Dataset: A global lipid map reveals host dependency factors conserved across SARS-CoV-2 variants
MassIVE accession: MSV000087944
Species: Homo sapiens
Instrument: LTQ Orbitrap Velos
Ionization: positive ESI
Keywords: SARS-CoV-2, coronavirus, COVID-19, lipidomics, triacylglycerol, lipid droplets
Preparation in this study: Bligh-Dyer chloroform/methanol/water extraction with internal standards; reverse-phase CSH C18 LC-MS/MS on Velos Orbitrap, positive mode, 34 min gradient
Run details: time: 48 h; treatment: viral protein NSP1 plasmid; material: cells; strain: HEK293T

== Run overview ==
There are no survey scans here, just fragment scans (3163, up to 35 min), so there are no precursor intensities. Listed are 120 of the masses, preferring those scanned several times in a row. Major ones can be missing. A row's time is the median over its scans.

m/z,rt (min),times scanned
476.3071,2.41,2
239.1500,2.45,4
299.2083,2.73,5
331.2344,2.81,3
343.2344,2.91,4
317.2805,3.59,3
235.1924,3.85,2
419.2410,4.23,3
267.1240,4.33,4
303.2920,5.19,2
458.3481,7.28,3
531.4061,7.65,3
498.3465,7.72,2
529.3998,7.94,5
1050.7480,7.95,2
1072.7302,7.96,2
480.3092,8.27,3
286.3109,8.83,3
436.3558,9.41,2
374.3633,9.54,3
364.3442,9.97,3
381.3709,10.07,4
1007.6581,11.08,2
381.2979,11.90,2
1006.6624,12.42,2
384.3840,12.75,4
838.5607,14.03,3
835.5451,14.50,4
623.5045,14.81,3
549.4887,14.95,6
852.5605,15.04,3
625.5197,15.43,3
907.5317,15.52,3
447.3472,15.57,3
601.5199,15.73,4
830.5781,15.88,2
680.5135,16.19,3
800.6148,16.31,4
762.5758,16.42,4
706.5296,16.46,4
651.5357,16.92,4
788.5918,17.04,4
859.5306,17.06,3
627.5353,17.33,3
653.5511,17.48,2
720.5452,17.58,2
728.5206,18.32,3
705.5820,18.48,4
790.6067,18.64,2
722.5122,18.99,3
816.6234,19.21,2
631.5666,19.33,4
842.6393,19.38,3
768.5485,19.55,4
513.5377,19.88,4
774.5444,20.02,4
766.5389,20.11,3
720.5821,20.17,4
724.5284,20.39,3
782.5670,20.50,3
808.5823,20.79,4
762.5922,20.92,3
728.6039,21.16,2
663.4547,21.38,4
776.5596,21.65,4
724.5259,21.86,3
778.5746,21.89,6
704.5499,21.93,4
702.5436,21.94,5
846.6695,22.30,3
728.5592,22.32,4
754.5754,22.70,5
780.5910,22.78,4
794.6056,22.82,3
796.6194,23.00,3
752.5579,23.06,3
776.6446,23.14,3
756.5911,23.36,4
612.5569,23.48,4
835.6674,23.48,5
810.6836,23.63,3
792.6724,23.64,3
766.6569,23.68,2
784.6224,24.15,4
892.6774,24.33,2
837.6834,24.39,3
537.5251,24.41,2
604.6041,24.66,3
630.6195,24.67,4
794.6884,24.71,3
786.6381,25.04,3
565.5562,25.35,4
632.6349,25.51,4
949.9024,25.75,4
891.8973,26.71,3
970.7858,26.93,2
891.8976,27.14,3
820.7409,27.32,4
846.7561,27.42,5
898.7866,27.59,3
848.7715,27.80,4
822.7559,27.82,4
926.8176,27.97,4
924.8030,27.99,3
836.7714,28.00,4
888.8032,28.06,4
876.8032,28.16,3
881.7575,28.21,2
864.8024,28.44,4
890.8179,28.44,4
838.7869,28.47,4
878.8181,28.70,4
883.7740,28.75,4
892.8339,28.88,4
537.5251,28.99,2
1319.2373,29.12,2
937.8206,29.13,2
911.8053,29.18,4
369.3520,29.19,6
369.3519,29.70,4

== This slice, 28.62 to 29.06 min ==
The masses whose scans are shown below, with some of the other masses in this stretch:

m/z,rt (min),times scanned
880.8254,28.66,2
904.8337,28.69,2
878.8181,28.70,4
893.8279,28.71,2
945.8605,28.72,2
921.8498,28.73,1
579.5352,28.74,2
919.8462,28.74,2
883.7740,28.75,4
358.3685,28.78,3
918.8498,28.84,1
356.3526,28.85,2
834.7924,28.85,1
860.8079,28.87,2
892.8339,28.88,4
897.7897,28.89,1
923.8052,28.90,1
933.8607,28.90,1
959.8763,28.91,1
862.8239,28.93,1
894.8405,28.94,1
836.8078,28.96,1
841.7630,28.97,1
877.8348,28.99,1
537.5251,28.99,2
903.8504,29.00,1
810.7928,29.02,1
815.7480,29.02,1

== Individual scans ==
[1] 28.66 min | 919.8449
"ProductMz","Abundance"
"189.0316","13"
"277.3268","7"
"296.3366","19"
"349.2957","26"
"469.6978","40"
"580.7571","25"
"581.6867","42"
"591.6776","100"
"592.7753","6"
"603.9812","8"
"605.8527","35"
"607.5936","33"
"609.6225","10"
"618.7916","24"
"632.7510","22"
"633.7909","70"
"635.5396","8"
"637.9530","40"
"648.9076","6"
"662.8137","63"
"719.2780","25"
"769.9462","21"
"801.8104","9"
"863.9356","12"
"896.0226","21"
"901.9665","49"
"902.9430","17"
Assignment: Ion formula probably C57H111N2O6+. Another ion of the same compound would help confirm this.

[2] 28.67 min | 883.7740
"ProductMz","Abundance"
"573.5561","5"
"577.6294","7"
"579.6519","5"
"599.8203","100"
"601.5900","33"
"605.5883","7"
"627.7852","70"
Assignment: Composition C55H104NaO6+; not identified further. A better scan would help confirm this. Some main peaks are unassigned, so the spectrum may be mixed.

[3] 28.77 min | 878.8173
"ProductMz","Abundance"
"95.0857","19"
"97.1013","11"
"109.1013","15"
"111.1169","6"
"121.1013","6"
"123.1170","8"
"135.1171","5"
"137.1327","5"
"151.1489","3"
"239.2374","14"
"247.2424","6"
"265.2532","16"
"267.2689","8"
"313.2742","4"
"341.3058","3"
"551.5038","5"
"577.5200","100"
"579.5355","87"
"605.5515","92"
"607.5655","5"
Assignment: [M+NH4]+ of TG 52:1, C55H104O6 (rule-based lipid annotation).
Peak assignments:
  607.5655 C39H75O4+
  605.5515 C39H73O4+
  579.5355 C37H71O4+
  577.5200 C37H69O4+
  551.5038 C35H67O4+
  267.2689 C18H35O+
  265.2532 C18H33O+
  247.2424 C18H31+
  239.2374 C16H31O+
  137.1327 C10H17+
  135.1171 C10H15+
  123.1170 C9H15+
  121.1013 C9H13+
  111.1169 C8H15+
  109.1013 C8H13+
  97.1013 C7H13+
  95.0857 C7H11+

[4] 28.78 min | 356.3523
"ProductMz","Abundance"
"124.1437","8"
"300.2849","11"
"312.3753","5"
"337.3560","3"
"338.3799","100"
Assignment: Ion formula probably C22H46NO2+. Some main peaks are unassigned, so the spectrum may be mixed.

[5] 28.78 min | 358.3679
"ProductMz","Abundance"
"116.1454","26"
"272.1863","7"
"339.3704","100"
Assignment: Ion formula probably C22H48NO2+.

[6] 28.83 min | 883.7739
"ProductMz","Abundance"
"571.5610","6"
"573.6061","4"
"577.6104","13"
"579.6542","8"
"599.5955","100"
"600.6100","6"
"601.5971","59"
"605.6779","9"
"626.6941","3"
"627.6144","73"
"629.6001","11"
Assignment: Comes out with scan 3, and the two masses fit one molecule, C55H104O6, as [M+NH4]+ there and [M+Na]+ here. The ion is then C55H104NaO6+.

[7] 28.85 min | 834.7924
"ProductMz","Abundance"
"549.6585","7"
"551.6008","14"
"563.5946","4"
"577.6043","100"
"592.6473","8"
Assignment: Ion formula probably C53H104NO5+. A better scan would help confirm this.

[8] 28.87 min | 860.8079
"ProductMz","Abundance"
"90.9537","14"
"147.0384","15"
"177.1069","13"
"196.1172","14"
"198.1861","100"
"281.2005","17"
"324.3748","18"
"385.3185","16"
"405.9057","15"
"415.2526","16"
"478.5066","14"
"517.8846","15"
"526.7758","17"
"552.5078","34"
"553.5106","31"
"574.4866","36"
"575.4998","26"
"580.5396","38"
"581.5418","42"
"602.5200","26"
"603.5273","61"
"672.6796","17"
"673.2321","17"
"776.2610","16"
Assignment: Ion formula probably C55H106NO5+.

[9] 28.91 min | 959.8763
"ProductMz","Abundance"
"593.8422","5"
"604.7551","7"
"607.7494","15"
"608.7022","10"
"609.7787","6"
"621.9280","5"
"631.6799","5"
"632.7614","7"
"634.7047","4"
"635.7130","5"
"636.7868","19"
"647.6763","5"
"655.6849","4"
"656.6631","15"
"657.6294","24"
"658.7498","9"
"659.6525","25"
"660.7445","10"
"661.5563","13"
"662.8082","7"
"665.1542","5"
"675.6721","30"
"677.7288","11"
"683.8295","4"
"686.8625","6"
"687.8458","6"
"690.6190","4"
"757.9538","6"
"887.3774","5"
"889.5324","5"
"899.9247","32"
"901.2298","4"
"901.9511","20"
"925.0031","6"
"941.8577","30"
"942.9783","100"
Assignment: Ion formula probably C60H115N2O6+. Another ion of the same compound would help confirm this.

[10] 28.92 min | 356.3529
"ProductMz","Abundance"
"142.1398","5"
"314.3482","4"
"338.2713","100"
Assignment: Composition C22H46NO2+; not identified further. Some main peaks are unassigned, so the spectrum may be mixed.

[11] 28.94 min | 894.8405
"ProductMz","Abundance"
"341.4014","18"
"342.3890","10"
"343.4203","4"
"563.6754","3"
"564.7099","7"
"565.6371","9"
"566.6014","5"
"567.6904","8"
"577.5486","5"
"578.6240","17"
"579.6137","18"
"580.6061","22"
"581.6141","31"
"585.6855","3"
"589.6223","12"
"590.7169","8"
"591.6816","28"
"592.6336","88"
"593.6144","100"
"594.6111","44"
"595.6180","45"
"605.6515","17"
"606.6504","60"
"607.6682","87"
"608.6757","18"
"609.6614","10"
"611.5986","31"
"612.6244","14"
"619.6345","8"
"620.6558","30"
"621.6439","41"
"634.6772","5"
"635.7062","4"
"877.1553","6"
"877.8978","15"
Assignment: Composition C56H110NO6+; not identified further. What was isolated is the M+2 isotope of that ion.

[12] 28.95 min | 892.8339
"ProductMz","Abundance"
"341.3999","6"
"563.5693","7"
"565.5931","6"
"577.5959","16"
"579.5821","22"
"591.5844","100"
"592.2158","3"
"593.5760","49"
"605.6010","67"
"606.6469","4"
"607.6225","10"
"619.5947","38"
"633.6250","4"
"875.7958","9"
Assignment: Composition C56H110NO6+; not identified further. A better scan would help confirm this.

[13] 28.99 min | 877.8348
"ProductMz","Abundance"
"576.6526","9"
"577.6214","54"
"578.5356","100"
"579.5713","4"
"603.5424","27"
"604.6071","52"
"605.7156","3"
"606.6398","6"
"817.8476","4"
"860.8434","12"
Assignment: Ion formula probably C55H109N2O5+. A better scan would help confirm this.

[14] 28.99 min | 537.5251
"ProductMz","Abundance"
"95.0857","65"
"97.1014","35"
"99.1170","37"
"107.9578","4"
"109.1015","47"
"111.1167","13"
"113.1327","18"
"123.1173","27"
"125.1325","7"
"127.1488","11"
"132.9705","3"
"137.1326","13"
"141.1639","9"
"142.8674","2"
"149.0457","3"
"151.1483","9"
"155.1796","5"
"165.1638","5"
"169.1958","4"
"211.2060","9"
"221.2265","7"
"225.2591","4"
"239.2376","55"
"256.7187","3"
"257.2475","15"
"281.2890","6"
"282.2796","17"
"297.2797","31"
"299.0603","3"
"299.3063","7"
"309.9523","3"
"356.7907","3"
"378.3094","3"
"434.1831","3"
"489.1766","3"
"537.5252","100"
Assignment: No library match. Tentative formulas, best first: C35H69O3+, score 0.89. The first would be C35H68O3 as [M+H]+. Assuming C35H69O3+: assigned ions: 297.2797 C19H37O2+, 257.2475 C16H33O2+, 239.2376 C16H31O+, 221.2265 C16H29+, 211.2060 C14H27O+, 169.1958 C12H25+, 165.1638 C12H21+, 155.1796 C11H23+, 151.1483 C11H19+, 141.1639 C10H21+, 137.1326 C10H17+, 127.1488 C9H19+, 125.1325 C9H17+, 123.1173 C9H15+, 113.1327 C8H17+, 111.1167 C8H15+, 109.1015 C8H13+, 99.1170 C7H15+, 97.1014 C7H13+, 95.0857 C7H11+.

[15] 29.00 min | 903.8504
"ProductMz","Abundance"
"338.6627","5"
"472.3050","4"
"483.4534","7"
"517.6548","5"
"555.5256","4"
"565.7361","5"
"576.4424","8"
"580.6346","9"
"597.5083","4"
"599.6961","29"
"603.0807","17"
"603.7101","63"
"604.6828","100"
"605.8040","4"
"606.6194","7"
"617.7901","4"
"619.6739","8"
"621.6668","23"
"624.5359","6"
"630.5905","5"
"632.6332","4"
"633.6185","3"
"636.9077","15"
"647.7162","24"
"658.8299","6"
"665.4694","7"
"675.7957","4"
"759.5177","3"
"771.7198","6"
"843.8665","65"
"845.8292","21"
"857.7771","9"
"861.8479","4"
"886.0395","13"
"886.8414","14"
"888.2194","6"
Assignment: Ion formula probably C57H111N2O5+. Another ion of the same compound would help confirm this.

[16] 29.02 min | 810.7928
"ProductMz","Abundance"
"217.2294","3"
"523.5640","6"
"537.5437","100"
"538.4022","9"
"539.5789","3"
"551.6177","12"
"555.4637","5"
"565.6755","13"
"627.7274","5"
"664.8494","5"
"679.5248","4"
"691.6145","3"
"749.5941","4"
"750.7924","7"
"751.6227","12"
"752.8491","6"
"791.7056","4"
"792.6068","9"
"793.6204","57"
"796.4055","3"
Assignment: Ion formula probably C51H104NO5+. A better scan would help confirm this.

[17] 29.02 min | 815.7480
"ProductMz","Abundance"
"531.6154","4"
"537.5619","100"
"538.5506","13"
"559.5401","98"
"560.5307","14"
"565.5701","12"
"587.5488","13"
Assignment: Ion formula probably C51H100NaO5+. Another ion of the same compound would help confirm this.

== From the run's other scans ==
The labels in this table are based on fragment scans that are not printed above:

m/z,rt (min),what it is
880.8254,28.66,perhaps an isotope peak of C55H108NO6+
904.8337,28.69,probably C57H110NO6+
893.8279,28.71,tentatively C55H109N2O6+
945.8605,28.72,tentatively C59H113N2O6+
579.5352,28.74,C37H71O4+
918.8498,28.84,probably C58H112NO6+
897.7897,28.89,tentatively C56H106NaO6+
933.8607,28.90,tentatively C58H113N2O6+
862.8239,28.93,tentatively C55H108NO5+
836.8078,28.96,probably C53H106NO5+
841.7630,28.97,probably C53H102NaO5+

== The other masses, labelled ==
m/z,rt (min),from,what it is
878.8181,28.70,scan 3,"TG 52:1, C55H104O6 [M+NH4]+"
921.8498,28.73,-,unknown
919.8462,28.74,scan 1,tentatively C57H111N2O6+
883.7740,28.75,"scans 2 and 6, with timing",probably [M+Na]+ of the molecule that gives 878.8181 (TG 52:1)
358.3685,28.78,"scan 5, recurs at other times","tentatively C22H48NO2+ (perhaps background, or a peak's tail)"
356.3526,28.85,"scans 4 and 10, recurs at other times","tentatively C22H46NO2+ (the spectrum may be mixed) (perhaps background, or a peak's tail)"
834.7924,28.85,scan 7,tentatively C53H104NO5+
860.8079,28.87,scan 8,tentatively C55H106NO5+
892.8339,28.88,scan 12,probably C56H110NO6+
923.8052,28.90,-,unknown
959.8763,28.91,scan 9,tentatively C60H115N2O6+
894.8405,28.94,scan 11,perhaps an isotope peak of C56H110NO6+
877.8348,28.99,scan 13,tentatively C55H109N2O5+
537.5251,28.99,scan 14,unknown
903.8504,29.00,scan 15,tentatively C57H111N2O5+
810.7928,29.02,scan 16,tentatively C51H104NO5+
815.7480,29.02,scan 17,tentatively C51H100NaO5+

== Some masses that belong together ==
- At 28.70 min, 2 masses probably come from one molecule, TG 52:1 (C55H104O6): 878.8181 [M+NH4]+ and 883.7740 [M+Na]+.